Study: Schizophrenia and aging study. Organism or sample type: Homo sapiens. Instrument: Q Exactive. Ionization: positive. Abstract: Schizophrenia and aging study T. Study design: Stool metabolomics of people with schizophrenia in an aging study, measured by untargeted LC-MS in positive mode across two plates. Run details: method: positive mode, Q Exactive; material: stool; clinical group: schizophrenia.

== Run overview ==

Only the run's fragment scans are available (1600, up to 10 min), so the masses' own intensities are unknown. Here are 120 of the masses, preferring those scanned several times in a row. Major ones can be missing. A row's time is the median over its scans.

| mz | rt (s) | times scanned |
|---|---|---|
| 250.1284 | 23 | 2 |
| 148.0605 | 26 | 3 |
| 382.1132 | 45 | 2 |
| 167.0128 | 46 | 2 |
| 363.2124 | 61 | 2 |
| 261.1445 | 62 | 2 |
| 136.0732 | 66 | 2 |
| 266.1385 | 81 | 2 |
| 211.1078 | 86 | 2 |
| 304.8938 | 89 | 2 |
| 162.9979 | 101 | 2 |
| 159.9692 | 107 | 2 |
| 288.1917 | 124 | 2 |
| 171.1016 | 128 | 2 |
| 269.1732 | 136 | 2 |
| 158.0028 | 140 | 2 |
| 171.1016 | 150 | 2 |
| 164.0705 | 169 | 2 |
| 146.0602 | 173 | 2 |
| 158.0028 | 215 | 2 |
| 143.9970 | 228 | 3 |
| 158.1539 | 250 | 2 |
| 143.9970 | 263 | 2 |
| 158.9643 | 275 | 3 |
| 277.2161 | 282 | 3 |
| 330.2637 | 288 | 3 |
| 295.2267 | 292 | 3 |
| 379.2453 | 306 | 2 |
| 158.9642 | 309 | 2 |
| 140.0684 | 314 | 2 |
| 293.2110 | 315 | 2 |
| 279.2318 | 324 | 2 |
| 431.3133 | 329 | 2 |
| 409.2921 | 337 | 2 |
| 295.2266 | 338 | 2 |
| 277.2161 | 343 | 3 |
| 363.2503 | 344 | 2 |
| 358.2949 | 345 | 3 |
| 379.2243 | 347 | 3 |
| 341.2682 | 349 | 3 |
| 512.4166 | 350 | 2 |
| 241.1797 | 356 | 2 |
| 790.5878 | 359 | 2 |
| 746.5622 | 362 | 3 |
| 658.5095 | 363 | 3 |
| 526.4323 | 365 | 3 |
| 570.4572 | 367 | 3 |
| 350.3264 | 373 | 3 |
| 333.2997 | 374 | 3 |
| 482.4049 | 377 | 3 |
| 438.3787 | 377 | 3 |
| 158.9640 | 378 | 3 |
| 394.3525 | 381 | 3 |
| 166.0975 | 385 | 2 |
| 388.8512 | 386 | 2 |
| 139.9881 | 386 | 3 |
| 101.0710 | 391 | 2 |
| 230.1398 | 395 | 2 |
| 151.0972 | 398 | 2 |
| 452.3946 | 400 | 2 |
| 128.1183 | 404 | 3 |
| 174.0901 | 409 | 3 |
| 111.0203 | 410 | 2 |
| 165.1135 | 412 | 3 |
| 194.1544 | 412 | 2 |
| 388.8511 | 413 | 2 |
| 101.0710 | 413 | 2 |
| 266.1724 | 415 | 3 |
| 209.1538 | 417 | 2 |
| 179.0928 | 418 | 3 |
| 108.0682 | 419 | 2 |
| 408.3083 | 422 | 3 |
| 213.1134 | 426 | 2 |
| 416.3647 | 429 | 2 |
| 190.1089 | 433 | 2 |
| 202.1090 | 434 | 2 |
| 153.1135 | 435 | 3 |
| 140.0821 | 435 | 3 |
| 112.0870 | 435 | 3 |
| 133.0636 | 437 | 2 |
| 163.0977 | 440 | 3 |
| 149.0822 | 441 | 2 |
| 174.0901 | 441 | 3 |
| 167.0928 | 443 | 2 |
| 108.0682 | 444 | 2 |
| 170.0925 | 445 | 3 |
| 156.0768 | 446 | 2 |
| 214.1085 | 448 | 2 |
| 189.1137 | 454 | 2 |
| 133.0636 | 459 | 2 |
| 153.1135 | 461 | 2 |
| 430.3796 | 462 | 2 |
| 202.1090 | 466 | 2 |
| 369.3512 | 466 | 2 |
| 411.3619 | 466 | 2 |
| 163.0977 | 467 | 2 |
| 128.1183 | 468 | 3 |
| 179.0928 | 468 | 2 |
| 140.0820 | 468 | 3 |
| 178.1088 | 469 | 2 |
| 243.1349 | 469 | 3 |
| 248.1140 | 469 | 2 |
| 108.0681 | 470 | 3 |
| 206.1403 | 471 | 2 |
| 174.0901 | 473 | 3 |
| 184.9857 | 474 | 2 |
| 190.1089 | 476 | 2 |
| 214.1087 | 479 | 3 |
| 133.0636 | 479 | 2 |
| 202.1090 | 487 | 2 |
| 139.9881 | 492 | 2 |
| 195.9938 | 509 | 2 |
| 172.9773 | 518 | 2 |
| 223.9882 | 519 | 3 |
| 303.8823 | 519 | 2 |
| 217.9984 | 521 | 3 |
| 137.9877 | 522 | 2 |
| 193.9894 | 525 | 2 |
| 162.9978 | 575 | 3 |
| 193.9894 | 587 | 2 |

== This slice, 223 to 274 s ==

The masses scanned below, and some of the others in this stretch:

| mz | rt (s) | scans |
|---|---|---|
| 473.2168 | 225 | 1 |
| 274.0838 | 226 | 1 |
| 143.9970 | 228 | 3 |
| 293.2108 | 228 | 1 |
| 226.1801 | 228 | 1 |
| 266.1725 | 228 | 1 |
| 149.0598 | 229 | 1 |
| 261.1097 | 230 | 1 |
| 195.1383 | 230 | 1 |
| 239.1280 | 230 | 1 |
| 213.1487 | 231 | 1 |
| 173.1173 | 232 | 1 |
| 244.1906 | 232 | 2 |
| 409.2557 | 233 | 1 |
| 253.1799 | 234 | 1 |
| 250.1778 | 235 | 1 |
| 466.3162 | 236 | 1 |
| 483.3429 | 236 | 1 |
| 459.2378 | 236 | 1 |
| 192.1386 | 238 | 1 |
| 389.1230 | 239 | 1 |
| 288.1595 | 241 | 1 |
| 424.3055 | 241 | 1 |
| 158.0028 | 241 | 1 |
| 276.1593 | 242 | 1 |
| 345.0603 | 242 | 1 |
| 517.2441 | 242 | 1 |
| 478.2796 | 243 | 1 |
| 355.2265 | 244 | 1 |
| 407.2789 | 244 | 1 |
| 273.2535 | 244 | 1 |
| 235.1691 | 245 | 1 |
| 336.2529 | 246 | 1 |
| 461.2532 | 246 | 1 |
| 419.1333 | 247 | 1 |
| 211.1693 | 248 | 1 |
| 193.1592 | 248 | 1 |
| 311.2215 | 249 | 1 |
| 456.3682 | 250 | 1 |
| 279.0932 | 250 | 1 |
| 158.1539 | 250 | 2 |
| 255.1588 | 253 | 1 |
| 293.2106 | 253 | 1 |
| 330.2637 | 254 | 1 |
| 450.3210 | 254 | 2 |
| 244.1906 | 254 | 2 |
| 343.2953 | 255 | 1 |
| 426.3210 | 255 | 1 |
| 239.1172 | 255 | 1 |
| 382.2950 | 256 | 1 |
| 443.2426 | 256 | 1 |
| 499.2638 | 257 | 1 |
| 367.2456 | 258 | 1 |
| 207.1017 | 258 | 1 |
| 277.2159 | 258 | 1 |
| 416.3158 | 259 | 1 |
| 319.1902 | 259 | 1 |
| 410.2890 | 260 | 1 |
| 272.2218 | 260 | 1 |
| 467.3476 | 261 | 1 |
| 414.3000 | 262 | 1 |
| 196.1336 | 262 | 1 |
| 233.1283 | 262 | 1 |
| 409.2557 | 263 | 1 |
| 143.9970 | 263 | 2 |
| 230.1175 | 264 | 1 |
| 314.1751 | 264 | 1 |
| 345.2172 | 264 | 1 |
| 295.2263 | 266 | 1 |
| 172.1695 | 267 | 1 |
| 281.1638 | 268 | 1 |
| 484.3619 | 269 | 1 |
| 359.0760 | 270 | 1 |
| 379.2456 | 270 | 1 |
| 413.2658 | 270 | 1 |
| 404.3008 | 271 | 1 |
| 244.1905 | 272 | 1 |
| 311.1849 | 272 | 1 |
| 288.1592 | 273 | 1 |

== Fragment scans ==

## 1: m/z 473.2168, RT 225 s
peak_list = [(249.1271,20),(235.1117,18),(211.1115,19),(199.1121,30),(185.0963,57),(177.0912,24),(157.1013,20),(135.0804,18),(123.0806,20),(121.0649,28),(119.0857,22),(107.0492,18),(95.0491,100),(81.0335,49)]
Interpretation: Likely formula C26H32O8 ([M+H]+, ion C26H33O8+). Estimated probability 0.86.
Structure candidates for C26H32O8 [M+H]+, most likely first: deoxylimonoic acid, CC1=C2CC(=O)OC(c3ccoc3)C2(C)CCC1C12COC(=O)CC1OC(C)(C)C2CC(=O)O 0.26 | C=C1C2CCC3(C)C(c4ccoc4)OC(=O)CC13OC1CC(=O)OC(C)(C)C(C(=O)OC)C12C 0.06 | CC1(C)OC2CC(=O)OCC23C1CC(=O)C1(C)C3CCC2(C)C(c3ccoc3)OC(=O)CC21O 0.04 | C=C1C2CCC3(C)C(c4ccoc4)OC(=O)CC13OC1CC(=O)C(C)(C)C(C(O)C(=O)O)C12C 0.04 | something else 0.60
Assigned peaks: m/z 81.0335 C5H5O+ | m/z 95.0491 C6H7O+ | m/z 107.0492 C7H7O+ | m/z 119.0857 C9H11+ | m/z 121.0649 C8H9O+ | m/z 123.0806 C8H11O+ | m/z 135.0804 C9H11O+ | m/z 157.1013 C12H13+ | m/z 177.0912 C11H13O2+ | m/z 185.0963 C13H13O+ | m/z 199.1121 C14H15O+ | m/z 211.1115 C15H15O+ | m/z 235.1117 C17H15O+ | m/z 249.1271 C18H17O+

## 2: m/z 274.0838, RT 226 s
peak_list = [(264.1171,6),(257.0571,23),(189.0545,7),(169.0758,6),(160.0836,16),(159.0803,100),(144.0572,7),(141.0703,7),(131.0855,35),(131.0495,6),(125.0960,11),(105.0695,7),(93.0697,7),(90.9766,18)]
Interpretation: Tentative composition C11H17NO5P+. Estimated probability 0.63.
Assigned peaks: m/z 93.0697 C7H9+ | m/z 105.0695 C8H9+ | m/z 125.0960 C8H13O+ | m/z 131.0495 C9H7O+ | m/z 131.0855 C10H11+ | m/z 141.0703 C11H9+ | m/z 257.0571 C11H14O5P+ (loss of NH3)

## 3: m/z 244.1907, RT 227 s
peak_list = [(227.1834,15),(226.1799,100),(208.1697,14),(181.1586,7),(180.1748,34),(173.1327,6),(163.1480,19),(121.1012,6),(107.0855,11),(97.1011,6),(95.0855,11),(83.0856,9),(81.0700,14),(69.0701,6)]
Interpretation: Likely formula C13H25NO3 ([M+H]+, ion C13H26NO3+). Estimated probability 0.97. Likely class: Fatty Acyls.
Structure candidates for C13H25NO3 [M+H]+, most likely first: 13-amino-13-oxotridecanoic acid, NC(=O)CCCCCCCCCCCC(=O)O (in silico) 0.21 | something else 0.79
Assigned peaks: m/z 69.0701 C5H9+ | m/z 81.0700 C6H9+ | m/z 83.0856 C6H11+ | m/z 95.0855 C7H11+ | m/z 97.1011 C7H13+ | m/z 107.0855 C8H11+ | m/z 121.1012 C9H13+ | m/z 163.1480 C12H19+ | m/z 173.1327 C13H17+ | m/z 180.1748 C12H22N+ (loss of CH2O2 + H2O) | m/z 181.1586 C12H21O+ (loss of CH5NO2) | m/z 208.1697 C13H22NO+ (loss of 2 H2O) | m/z 226.1799 C13H24NO2+ (loss of H2O)

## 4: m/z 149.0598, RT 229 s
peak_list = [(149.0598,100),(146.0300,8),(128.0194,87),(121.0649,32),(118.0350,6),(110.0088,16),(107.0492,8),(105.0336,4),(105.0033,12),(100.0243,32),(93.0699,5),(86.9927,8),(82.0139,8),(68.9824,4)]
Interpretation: Tentative composition C9H9O2+. Possibly formed in the source. Some main peaks are unassigned, so the spectrum may be mixed.

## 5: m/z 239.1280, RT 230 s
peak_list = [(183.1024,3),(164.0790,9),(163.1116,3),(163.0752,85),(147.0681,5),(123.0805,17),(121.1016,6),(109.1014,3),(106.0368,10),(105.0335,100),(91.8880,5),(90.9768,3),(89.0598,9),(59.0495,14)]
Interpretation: Likely formula C13H18O4 ([M+H]+, ion C13H19O4+). Estimated probability 0.95.
Structure candidates for C13H18O4 [M+H]+, most likely first: 2-[2-(2-methoxyethoxy)ethoxy]-1-phenylethanone, COCCOCCOCC(=O)c1ccccc1 0.14 | 1-(2-hydroxypropoxy)propan-2-yl benzoate, CC(O)COCC(C)OC(=O)c1ccccc1 0.09 | something else 0.77
Assigned peaks: m/z 59.0495 C3H7O+ | m/z 89.0598 C4H9O2+ | m/z 105.0335 C7H5O+ | m/z 121.1016 C9H13+ | m/z 123.0805 C8H11O+ | m/z 163.0752 C10H11O2+ (loss of C3H8O2)

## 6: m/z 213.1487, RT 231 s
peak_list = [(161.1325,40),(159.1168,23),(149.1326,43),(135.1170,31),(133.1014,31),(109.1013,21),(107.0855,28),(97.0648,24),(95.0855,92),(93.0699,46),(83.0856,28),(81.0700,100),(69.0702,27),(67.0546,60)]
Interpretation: Composition C12H21O3+; not identified further. Estimated probability 1.00.
Assigned peaks: m/z 67.0546 C5H7+ | m/z 69.0702 C5H9+ | m/z 81.0700 C6H9+ | m/z 83.0856 C6H11+ | m/z 93.0699 C7H9+ | m/z 95.0855 C7H11+ | m/z 97.0648 C6H9O+ | m/z 107.0855 C8H11+ | m/z 109.1013 C8H13+ | m/z 133.1014 C10H13+ | m/z 135.1170 C10H15+ (loss of C2H6O3) | m/z 149.1326 C11H17+ (loss of CH2O2 + H2O) | m/z 159.1168 C12H15+ (loss of 3 H2O)

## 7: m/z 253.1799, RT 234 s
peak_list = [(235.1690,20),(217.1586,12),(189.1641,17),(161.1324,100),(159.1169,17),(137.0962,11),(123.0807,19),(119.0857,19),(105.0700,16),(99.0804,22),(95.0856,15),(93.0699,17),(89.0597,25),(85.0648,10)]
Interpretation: Composition C15H25O3+; not identified further. Estimated probability 1.00. Likely class: Prenol lipids.
Assigned peaks: m/z 85.0648 C5H9O+ | m/z 93.0699 C7H9+ | m/z 95.0856 C7H11+ | m/z 99.0804 C6H11O+ | m/z 105.0700 C8H9+ | m/z 119.0857 C9H11+ | m/z 123.0807 C8H11O+ | m/z 137.0962 C9H13O+ | m/z 159.1169 C12H15+ | m/z 161.1324 C12H17+ (loss of C3H8O3) | m/z 189.1641 C14H21+ (loss of CH2O2 + H2O) | m/z 217.1586 C15H21O+ (loss of 2 H2O) | m/z 235.1690 C15H23O2+ (loss of H2O)

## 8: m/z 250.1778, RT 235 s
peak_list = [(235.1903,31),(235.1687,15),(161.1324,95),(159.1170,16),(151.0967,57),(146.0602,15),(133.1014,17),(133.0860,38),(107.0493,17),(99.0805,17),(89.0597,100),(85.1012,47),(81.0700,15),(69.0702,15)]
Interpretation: Composition C13H25NNaO2+; not identified further. This ion alone may not settle the call. Estimated probability 0.95.
Assigned peaks: m/z 69.0702 C5H9+ | m/z 81.0700 C6H9+ | m/z 85.1012 C6H13+ | m/z 99.0805 C6H11O+ | m/z 107.0493 C7H7O+ | m/z 133.1014 C10H13+ | m/z 159.1170 C12H15+ | m/z 161.1324 C12H17+

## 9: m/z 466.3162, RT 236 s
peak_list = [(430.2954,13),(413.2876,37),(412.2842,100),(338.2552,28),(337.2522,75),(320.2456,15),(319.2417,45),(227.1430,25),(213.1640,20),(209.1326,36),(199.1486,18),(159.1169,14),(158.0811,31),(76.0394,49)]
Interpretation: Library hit: glycocholic acid; C26H43NO6; [M+H]+; O=C(O)CNC(=O)CCC(C)C1CCC2C3C(O)CC4CC(O)CCC4(C)C3CC(O)C12C. Class: Lipids and lipid-like molecules / Steroids and steroid derivatives.
Assigned peaks: m/z 76.0394 C2H6NO2+ | m/z 158.0811 C7H12NO3+ (*C(C)CCC(=O)NCC(=O)O) | m/z 159.1169 C12H15+ | m/z 199.1486 C15H19+ | m/z 209.1326 C16H17+ | m/z 213.1640 C16H21+ | m/z 227.1430 C16H19O+ | m/z 319.2417 C24H31+ | m/z 337.2522 C24H33O+ | m/z 412.2842 C26H38NO3+ (loss of 3 H2O) | m/z 430.2954 C26H40NO4+ (loss of 2 H2O)

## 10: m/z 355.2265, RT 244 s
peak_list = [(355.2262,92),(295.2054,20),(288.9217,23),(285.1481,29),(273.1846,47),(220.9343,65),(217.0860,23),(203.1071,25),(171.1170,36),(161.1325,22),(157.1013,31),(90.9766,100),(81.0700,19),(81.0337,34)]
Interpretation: Tentative composition C23H31O3+. Estimated probability 0.63.
Assigned peaks: m/z 81.0337 C5H5O+ | m/z 81.0700 C6H9+ | m/z 157.1013 C12H13+ | m/z 161.1325 C12H17+ | m/z 171.1170 C13H15+ | m/z 203.1071 C13H15O2+ | m/z 217.0860 C13H13O3+ | m/z 273.1846 C18H25O2+ (loss of C5H6O) | m/z 285.1481 C18H21O3+ (loss of C5H10) | m/z 295.2054 C21H27O+ (loss of C2H4O2) | m/z 355.2262 C23H31O3+ (precursor)

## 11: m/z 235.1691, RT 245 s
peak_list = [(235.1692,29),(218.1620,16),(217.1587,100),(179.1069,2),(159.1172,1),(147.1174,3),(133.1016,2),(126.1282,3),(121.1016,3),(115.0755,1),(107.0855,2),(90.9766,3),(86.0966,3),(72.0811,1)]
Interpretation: Composition C15H23O2+; not identified further. Estimated probability 1.00.
Assigned peaks: m/z 217.1587 C15H21O+ (loss of H2O) | m/z 235.1692 C15H23O2+ (precursor)

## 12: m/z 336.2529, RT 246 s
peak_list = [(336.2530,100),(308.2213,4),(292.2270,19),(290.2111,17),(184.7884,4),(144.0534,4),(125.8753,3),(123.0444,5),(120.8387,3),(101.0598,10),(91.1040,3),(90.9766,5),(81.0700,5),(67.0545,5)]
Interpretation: Tentative composition C20H34NO3+. Estimated probability 0.80.
Assigned peaks: m/z 67.0545 C5H7+ | m/z 81.0700 C6H9+ | m/z 101.0598 C5H9O2+ | m/z 123.0444 C7H7O2+ | m/z 290.2111 C18H28NO2+ (loss of C2H6O) | m/z 292.2270 C18H30NO2+ (loss of C2H4O) | m/z 308.2213 C18H30NO3+ (loss of C2H4) | m/z 336.2530 C20H34NO3+ (precursor)

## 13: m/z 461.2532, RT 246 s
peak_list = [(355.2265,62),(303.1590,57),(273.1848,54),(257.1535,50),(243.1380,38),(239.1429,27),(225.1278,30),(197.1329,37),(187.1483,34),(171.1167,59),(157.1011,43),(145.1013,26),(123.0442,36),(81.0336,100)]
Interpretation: Likely formula C26H36O7 ([M+H]+, ion C26H37O7+). Estimated probability 0.92.
Assigned peaks: m/z 81.0336 C5H5O+ | m/z 123.0442 C7H7O2+ | m/z 145.1013 C11H13+ | m/z 157.1011 C12H13+ | m/z 171.1167 C13H15+ | m/z 187.1483 C14H19+ | m/z 197.1329 C15H17+ | m/z 225.1278 C16H17O+ | m/z 239.1429 C17H19O+ | m/z 243.1380 C16H19O2+ | m/z 257.1535 C17H21O2+ | m/z 273.1848 C18H25O2+ | m/z 303.1590 C18H23O4+ | m/z 355.2265 C23H31O3+

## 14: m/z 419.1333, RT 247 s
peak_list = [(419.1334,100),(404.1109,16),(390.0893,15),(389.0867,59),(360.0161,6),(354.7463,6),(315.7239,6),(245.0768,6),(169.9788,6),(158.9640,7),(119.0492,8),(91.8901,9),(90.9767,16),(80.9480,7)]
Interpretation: Likely formula C21H22O9 ([M+H]+, ion C21H23O9+). Estimated probability 0.87. Likely class: Flavonoids.
Structure candidates for C21H22O9 [M+H]+, most likely first: Natsudaidain, COc1ccc(-c2oc3c(OC)c(OC)c(OC)c(OC)c3c(=O)c2O)cc1OC 0.09 | Gardenin A, COc1cc(-c2cc(=O)c3c(O)c(OC)c(OC)c(OC)c3o2)cc(OC)c1OC 0.06 | something else 0.85
Assigned peaks: m/z 119.0492 C8H7O+ | m/z 389.0867 C19H17O9+ (loss of C2H6) | m/z 404.1109 C20H20O9+• | m/z 419.1334 C21H23O9+ (precursor)

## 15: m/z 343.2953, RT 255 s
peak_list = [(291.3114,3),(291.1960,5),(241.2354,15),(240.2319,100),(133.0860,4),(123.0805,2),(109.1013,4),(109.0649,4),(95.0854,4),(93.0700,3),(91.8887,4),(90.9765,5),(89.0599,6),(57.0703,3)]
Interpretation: Composition C19H39N2O3+; not identified further. Estimated probability 1.00. Likely class: Carboxylic acids and derivatives.
Assigned peaks: m/z 109.0649 C7H9O+ | m/z 240.2319 C15H30NO+

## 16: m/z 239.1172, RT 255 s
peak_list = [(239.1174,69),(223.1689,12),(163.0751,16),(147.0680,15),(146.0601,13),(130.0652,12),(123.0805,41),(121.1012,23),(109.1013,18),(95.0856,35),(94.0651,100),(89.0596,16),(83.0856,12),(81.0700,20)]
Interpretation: Tentative composition C15H15N2O+. This spectrum alone may not be enough to confirm it. Estimated probability 0.80.
Assigned peaks: m/z 81.0700 C6H9+ | m/z 94.0651 C6H8N+ | m/z 95.0856 C7H11+ | m/z 123.0805 C8H11O+ | m/z 130.0652 C9H8N+ | m/z 146.0601 C9H8NO+ (loss of C6H7N) | m/z 147.0680 C9H9NO+• | m/z 239.1174 C15H15N2O+ (precursor)

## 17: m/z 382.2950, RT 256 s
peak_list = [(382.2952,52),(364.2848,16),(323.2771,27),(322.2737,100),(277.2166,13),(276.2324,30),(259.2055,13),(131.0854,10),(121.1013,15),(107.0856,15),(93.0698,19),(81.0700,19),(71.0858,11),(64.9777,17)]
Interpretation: Composition C22H40NO4+; not identified further. Estimated probability 0.99.
Assigned peaks: m/z 71.0858 C5H11+ | m/z 81.0700 C6H9+ | m/z 93.0698 C7H9+ | m/z 107.0856 C8H11+ | m/z 121.1013 C9H13+ | m/z 131.0854 C10H11+ | m/z 276.2324 C18H30NO+ | m/z 277.2166 C18H29O2+ | m/z 322.2737 C20H36NO2+ (loss of C2H4O2) | m/z 364.2848 C22H38NO3+ (loss of H2O) | m/z 382.2952 C22H40NO4+ (precursor)

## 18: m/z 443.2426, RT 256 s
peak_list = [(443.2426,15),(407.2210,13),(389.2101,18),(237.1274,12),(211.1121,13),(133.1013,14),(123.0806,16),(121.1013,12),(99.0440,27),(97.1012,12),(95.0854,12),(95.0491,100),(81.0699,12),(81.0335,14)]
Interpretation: Composition C26H35O6+; not identified further. Estimated probability 1.00.
Assigned peaks: m/z 81.0335 C5H5O+ | m/z 81.0699 C6H9+ | m/z 95.0491 C6H7O+ | m/z 95.0854 C7H11+ | m/z 97.1012 C7H13+ | m/z 99.0440 C5H7O2+ | m/z 121.1013 C9H13+ | m/z 123.0806 C8H11O+ | m/z 133.1013 C10H13+ | m/z 211.1121 C15H15O+ | m/z 237.1274 C17H17O+ | m/z 407.2210 C26H31O4+ (loss of 2 H2O) | m/z 443.2426 C26H35O6+ (precursor)

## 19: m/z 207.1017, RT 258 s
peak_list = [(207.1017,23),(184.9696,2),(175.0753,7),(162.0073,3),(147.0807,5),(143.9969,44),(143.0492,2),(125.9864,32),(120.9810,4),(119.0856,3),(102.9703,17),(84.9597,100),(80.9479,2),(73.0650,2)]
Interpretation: Reads as calcium adduct ion (CaC6H19N2O3+). Estimated probability 0.75.

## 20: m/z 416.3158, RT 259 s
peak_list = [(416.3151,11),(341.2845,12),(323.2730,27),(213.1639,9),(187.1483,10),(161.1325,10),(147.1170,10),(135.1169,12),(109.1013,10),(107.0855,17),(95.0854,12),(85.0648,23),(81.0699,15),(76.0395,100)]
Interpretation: Composition C26H42NO3+; not identified further. Estimated probability 1.00. Likely class: Steroids and steroid derivatives.
Assigned peaks: m/z 76.0395 C2H6NO2+ | m/z 81.0699 C6H9+ | m/z 85.0648 C5H9O+ | m/z 95.0854 C7H11+ | m/z 107.0855 C8H11+ | m/z 109.1013 C8H13+ | m/z 135.1169 C10H15+ | m/z 147.1170 C11H15+ | m/z 161.1325 C12H17+ | m/z 187.1483 C14H19+ | m/z 213.1639 C16H21+ | m/z 323.2730 C24H35+ (loss of C2H7NO3) | m/z 341.2845 C24H37O+ (loss of C2H5NO2) | m/z 416.3151 C26H42NO3+ (precursor)

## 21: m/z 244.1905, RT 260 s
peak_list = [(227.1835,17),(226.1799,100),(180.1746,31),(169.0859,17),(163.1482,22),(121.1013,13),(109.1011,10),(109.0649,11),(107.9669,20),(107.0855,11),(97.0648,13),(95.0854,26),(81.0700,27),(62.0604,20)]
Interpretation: Likely formula C13H25NO3 ([M+H]+, ion C13H26NO3+). Estimated probability 0.70.
Structure candidates for C13H25NO3 [M+H]+, most likely first: N-Undecanoylglycine, CCCCCCCCCCC(=O)NCC(=O)O 0.06 | 2-[decanoyl(methyl)amino]acetic acid, CCCCCCCCCC(=O)N(C)CC(=O)O 0.04 | something else 0.90
Assigned peaks: m/z 62.0604 C2H8NO+ | m/z 81.0700 C6H9+ | m/z 95.0854 C7H11+ | m/z 97.0648 C6H9O+ | m/z 107.0855 C8H11+ | m/z 109.0649 C7H9O+ | m/z 109.1011 C8H13+ | m/z 121.1013 C9H13+ | m/z 163.1482 C12H19+ | m/z 180.1746 C12H22N+ (loss of CH2O2 + H2O) | m/z 226.1799 C13H24NO2+ (loss of H2O)

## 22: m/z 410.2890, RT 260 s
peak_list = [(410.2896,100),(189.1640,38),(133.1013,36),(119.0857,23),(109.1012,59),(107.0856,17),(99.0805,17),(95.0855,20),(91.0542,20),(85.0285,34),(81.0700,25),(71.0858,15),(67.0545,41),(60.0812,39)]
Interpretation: Level 3: CAR 16:3;O | C23H39NO5 | [M+H]+.
Assigned peaks: m/z 60.0812 C3H10N+ | m/z 67.0545 C5H7+ | m/z 71.0858 C5H11+ | m/z 81.0700 C6H9+ | m/z 85.0285 C4H5O2+ | m/z 91.0542 C7H7+ | m/z 95.0855 C7H11+ | m/z 99.0805 C6H11O+ | m/z 107.0856 C8H11+ | m/z 109.1012 C8H13+ | m/z 119.0857 C9H11+ | m/z 133.1013 C10H13+ | m/z 189.1640 C14H21+ | m/z 410.2896 C23H40NO5+ (precursor)

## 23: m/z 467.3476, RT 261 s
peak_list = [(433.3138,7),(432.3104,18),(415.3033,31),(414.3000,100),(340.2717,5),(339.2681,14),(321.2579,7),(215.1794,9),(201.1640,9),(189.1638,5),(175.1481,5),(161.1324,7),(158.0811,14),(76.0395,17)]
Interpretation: Likely Glycoursodeoxycholic acid, CC(CCC(=O)NCC(=O)O)C1CCC2C3C(O)CC4CC(O)CCC4(C)C3CCC12C or a close isomer (C26H43NO5, [M+NH4]+). Estimated probability 0.84. Likely class: Steroids and steroid derivatives.
Assigned peaks: m/z 76.0395 C2H6NO2+ | m/z 158.0811 C7H12NO3+ | m/z 161.1324 C12H17+ | m/z 175.1481 C13H19+ | m/z 189.1638 C14H21+ | m/z 201.1640 C15H21+ | m/z 215.1794 C16H23+ | m/z 321.2579 C24H33+ | m/z 339.2681 C24H35O+ | m/z 414.3000 C26H40NO3+ (loss of 2 H2O + NH3) | m/z 432.3104 C26H42NO4+ (loss of H2O + NH3)

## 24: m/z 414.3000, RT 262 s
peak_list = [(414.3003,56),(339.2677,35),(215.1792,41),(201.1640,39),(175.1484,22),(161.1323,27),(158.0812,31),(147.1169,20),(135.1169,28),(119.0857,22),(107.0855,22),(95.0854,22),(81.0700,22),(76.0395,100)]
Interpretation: Comes out with scan 23, and together they fit one molecule, C26H43NO5, as [M+NH4]+ there and [M+H-2H2O]+ here. So this ion is probably C26H40NO3+.
Assigned peaks: m/z 76.0395 C2H6NO2+ | m/z 81.0700 C6H9+ | m/z 95.0854 C7H11+ | m/z 107.0855 C8H11+ | m/z 119.0857 C9H11+ | m/z 135.1169 C10H15+ | m/z 147.1169 C11H15+ | m/z 158.0812 C7H12NO3+ | m/z 161.1323 C12H17+ | m/z 175.1484 C13H19+ | m/z 201.1640 C15H21+ | m/z 215.1792 C16H23+ | m/z 339.2677 C24H35O+ (loss of C2H5NO2) | m/z 414.3003 C26H40NO3+ (precursor)

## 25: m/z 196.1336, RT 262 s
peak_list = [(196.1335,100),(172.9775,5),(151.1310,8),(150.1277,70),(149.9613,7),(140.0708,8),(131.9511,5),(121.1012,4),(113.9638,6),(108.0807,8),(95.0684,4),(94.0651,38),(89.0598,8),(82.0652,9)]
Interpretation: Composition C11H18NO2+; not identified further. Estimated probability 0.99.
Assigned peaks: m/z 82.0652 C5H8N+ | m/z 94.0651 C6H8N+ | m/z 108.0807 C7H10N+ (loss of C4H8O2) | m/z 121.1012 C9H13+ (loss of C2H5NO2) | m/z 140.0708 C7H10NO2+ (loss of C4H8) | m/z 150.1277 C10H16N+ (loss of CH2O2) | m/z 196.1335 C11H18NO2+ (precursor)

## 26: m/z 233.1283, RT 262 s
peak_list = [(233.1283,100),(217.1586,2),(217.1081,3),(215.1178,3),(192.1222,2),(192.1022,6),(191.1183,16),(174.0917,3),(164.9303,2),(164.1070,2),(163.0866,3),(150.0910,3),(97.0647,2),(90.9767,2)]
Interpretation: Composition C13H17N2O2+; not identified further. Estimated probability 1.00.
Assigned peaks: m/z 97.0647 C6H9O+ | m/z 150.0910 C9H12NO+ (loss of C4H5NO) | m/z 163.0866 C9H11N2O+ (loss of C4H6O) | m/z 164.1070 C10H14NO+ (loss of C3H3NO) | m/z 174.0917 C11H12NO+ (loss of C2H5NO) | m/z 191.1183 C11H15N2O+ (loss of C2H2O) | m/z 192.1022 C11H14NO2+ (loss of C2H3N) | m/z 215.1178 C13H15N2O+ (loss of H2O) | m/z 233.1283 C13H17N2O2+ (precursor)

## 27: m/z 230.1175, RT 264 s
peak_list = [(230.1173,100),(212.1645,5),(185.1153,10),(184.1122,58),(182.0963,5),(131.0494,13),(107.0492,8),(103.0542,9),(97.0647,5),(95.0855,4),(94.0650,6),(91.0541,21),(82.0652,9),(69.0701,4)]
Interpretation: Likely formula C14H15NO2 ([M+H]+, ion C14H16NO2+). Estimated probability 0.96. Likely class: Phenylpropanoic acids.
Structure candidates for C14H15NO2 [M+H]+, most likely first: 2-(2-methylpyrrol-1-yl)-3-phenylpropanoic acid, Cc1cccn1C(Cc1ccccc1)C(=O)O 0.35 | something else 0.65
Assigned peaks: m/z 69.0701 C5H9+ | m/z 82.0652 C5H8N+ | m/z 91.0541 C7H7+ | m/z 94.0650 C6H8N+ | m/z 95.0855 C7H11+ | m/z 97.0647 C6H9O+ | m/z 103.0542 C8H7+ | m/z 107.0492 C7H7O+ | m/z 131.0494 C9H7O+ (loss of C5H9NO) | m/z 182.0963 C13H12N+ (loss of CH4O2) | m/z 184.1122 C13H14N+ (loss of CH2O2) | m/z 230.1173 C14H16NO2+ (precursor)

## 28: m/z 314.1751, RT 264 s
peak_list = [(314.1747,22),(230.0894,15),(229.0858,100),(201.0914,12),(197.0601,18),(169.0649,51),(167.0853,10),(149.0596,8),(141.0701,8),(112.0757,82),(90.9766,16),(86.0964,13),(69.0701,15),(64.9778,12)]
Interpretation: Composition C19H24NO3+; not identified further. Estimated probability 1.00. Likely class: Phenols.
Assigned peaks: m/z 69.0701 C5H9+ | m/z 86.0964 C5H12N+ | m/z 112.0757 C6H10NO+ | m/z 141.0701 C11H9+ | m/z 149.0596 C9H9O2+ | m/z 167.0853 C13H11+ | m/z 169.0649 C12H9O+ | m/z 197.0601 C13H9O2+ | m/z 201.0914 C13H13O2+ | m/z 229.0858 C14H13O3+ (loss of C5H11N) | m/z 314.1747 C19H24NO3+ (precursor)

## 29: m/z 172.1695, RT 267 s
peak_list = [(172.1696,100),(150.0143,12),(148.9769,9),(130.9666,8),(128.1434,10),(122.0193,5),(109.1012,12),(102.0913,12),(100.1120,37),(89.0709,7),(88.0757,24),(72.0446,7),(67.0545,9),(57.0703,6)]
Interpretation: Likely formula C10H21NO ([M+H]+, ion C10H22NO+). Estimated probability 0.94.
Structure candidates for C10H21NO [M+H]+, most likely first: N,N-Dimethyloctanamide, CCCCCCCC(=O)N(C)C 0.08 | N-pentylpentanamide, CCCCCNC(=O)CCCC 0.05 | Decanamide, CCCCCCCCCC(N)=O 0.05 | something else 0.82
Assigned peaks: m/z 57.0703 C4H9+ | m/z 67.0545 C5H7+ | m/z 72.0446 C3H6NO+ | m/z 88.0757 C4H10NO+ (loss of C6H12) | m/z 100.1120 C6H14N+ (loss of C4H8O) | m/z 102.0913 C5H12NO+ (loss of C5H10) | m/z 109.1012 C8H13+ | m/z 128.1434 C8H18N+ (loss of C2H4O) | m/z 172.1696 C10H22NO+ (precursor)

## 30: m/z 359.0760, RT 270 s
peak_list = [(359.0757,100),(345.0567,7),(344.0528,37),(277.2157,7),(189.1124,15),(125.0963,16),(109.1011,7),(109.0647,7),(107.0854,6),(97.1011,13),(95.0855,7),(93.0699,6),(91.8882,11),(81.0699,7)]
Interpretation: Tentative composition C18H15O8+.

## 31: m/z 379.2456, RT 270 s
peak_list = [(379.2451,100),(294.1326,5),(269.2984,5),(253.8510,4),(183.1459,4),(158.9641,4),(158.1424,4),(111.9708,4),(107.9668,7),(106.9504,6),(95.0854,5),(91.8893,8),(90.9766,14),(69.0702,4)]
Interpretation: Tentative composition C20H36NaO5+. This ion alone may not settle the call.

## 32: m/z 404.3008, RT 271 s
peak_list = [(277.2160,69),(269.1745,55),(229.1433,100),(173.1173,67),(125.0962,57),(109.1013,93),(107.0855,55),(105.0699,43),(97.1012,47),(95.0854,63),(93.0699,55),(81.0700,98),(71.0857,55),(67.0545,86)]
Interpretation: Likely formula C21H38O6 ([M+NH4]+, ion C21H42NO6+). Estimated probability 0.97.
Assigned peaks: m/z 67.0545 C5H7+ | m/z 71.0857 C5H11+ | m/z 81.0700 C6H9+ | m/z 93.0699 C7H9+ | m/z 95.0854 C7H11+ | m/z 97.1012 C7H13+ | m/z 105.0699 C8H9+ | m/z 107.0855 C8H11+ | m/z 109.1013 C8H13+ | m/z 125.0962 C8H13O+ | m/z 173.1173 C9H17O3+ | m/z 229.1433 C12H21O4+ | m/z 277.2160 C18H29O2+

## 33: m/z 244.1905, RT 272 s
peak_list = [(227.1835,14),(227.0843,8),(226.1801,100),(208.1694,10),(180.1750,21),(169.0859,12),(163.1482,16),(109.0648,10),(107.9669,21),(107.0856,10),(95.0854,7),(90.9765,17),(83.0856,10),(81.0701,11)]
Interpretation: Likely formula C13H25NO3 ([M+H]+, ion C13H26NO3+). Estimated probability 0.94. Likely class: Fatty Acyls.
Structure candidates for C13H25NO3 [M+H]+, most likely first: 13-amino-13-oxotridecanoic acid, NC(=O)CCCCCCCCCCCC(=O)O (in silico) 0.13 | N-Undecanoylglycine, CCCCCCCCCCC(=O)NCC(=O)O 0.05 | something else 0.82
Assigned peaks: m/z 81.0701 C6H9+ | m/z 83.0856 C6H11+ | m/z 95.0854 C7H11+ | m/z 107.0856 C8H11+ | m/z 109.0648 C7H9O+ | m/z 163.1482 C12H19+ | m/z 180.1750 C12H22N+ (loss of CH2O2 + H2O) | m/z 208.1694 C13H22NO+ (loss of 2 H2O) | m/z 226.1801 C13H24NO2+ (loss of H2O)

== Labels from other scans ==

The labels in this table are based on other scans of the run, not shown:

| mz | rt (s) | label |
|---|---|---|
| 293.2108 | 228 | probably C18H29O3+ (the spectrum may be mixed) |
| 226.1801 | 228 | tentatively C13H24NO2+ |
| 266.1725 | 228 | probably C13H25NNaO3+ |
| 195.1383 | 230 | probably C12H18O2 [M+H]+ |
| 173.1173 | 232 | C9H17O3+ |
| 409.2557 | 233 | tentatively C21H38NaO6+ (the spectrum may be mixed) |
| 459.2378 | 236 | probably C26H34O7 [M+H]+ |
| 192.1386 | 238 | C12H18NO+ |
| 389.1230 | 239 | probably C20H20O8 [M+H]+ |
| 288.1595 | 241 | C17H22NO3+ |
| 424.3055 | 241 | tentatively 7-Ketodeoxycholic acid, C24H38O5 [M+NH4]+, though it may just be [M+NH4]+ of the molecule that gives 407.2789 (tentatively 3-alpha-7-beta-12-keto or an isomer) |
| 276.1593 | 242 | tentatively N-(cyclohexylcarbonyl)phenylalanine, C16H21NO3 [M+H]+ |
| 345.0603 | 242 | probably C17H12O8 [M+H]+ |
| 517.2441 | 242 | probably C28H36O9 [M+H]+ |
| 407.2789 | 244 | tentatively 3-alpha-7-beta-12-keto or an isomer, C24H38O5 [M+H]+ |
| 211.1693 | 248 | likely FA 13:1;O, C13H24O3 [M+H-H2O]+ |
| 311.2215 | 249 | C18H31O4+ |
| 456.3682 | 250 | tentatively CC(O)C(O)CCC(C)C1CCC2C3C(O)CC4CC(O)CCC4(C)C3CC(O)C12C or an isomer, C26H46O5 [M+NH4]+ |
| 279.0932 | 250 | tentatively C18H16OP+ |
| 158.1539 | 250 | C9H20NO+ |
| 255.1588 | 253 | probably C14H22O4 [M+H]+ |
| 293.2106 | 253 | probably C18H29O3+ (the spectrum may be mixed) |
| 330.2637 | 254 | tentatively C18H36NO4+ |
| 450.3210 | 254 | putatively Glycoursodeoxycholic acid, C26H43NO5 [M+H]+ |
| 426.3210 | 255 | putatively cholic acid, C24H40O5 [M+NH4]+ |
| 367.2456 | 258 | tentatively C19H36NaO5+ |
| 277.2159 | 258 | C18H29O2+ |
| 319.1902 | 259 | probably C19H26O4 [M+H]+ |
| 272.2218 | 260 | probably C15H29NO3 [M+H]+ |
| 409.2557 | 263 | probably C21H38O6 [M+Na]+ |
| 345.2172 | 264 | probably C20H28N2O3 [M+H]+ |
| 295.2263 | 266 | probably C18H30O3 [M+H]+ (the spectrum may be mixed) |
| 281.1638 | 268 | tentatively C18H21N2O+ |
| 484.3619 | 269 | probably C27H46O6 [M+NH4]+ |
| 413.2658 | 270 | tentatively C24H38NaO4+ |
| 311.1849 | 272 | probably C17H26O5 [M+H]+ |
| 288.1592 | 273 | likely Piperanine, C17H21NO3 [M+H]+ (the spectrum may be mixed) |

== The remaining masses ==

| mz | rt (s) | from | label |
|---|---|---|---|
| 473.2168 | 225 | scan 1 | probably C26H32O8 [M+H]+ |
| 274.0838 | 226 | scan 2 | tentatively C11H17NO5P+ |
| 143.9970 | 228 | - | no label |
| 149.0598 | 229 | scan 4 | tentatively C9H9O2+ (the spectrum may be mixed) |
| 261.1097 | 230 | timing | probably [M+Na]+ of the molecule that gives 239.1280 (C13H18O4) |
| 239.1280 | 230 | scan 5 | probably C13H18O4 [M+H]+ |
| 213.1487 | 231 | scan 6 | C12H21O3+ |
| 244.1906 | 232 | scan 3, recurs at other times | probably C13H25NO3 [M+H]+ (perhaps background, or a peak's tail) |
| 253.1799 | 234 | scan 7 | C15H25O3+ |
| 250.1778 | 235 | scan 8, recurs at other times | probably C13H25NNaO2+ (perhaps background, or a peak's tail) |
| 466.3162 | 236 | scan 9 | putatively glycocholic acid, C26H43NO6 [M+H]+ |
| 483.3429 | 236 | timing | probably [M+NH4]+ of the molecule that gives 466.3162 (putatively glycocholic acid) |
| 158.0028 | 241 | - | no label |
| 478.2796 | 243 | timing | probably [M+NH4]+ of the molecule that gives 461.2532 (C26H36O7) |
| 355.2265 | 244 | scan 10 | tentatively C23H31O3+ |
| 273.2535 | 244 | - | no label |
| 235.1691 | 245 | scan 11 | C15H23O2+ |
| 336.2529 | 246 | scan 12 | tentatively C20H34NO3+ |
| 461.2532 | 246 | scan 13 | probably C26H36O7 [M+H]+ |
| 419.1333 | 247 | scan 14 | probably C21H22O9 [M+H]+ |
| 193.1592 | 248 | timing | probably [M+H-2H2O]+ of the molecule that gives 211.1693 (likely FA 13:1;O) |
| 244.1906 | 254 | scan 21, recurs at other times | probably C13H25NO3 [M+H]+ (perhaps background, or a peak's tail) |
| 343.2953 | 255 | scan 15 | C19H39N2O3+ |
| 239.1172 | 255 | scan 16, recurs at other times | tentatively C15H15N2O+ (perhaps background, or a peak's tail) |
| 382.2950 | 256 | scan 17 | C22H40NO4+ |
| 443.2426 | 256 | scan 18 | C26H35O6+ |
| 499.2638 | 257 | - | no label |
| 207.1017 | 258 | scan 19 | probably a calcium adduct ion |
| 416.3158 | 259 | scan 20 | C26H42NO3+ |
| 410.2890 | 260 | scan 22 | CAR 16:3;O, C23H39NO5 [M+H]+ |
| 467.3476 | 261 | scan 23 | likely Glycoursodeoxycholic acid or an isomer, C26H43NO5 [M+NH4]+ |
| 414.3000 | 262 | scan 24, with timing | probably [M+H-2H2O]+ of the molecule that gives 467.3476 (likely Glycoursodeoxycholic acid or an isomer) |
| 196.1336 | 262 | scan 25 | C11H18NO2+ |
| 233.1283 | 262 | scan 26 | C13H17N2O2+ |
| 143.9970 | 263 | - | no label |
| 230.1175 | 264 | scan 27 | probably C14H15NO2 [M+H]+ |
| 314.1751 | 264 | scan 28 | C19H24NO3+ |
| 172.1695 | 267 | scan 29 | probably C10H21NO [M+H]+ |
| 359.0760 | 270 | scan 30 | tentatively C18H15O8+ |
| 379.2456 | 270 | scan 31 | tentatively C20H36NaO5+ |
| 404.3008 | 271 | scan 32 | probably C21H38O6 [M+NH4]+ |
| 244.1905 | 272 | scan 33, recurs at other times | probably C13H25NO3 [M+H]+ (perhaps background, or a peak's tail) |

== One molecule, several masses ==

- At 230 s, 2 masses probably come from one molecule, C13H18O4: 239.1280 [M+H]+ and 261.1097 [M+Na]+.
- At 236 s, 2 masses probably come from one molecule, putatively glycocholic acid (C26H43NO6): 466.3162 [M+H]+ and 483.3429 [M+NH4]+.
- At 246 s, 2 masses probably come from one molecule, C26H36O7: 461.2532 [M+H]+ and 478.2796 [M+NH4]+.
- At 248 s, 2 masses probably come from one molecule, likely FA 13:1;O (C13H24O3): 211.1693 [M+H-H2O]+ and 193.1592 [M+H-2H2O]+.
- At 261 s, 2 masses probably come from one molecule, likely Glycoursodeoxycholic acid or an isomer (C26H43NO5): 467.3476 [M+NH4]+ and 414.3000 [M+H-2H2O]+.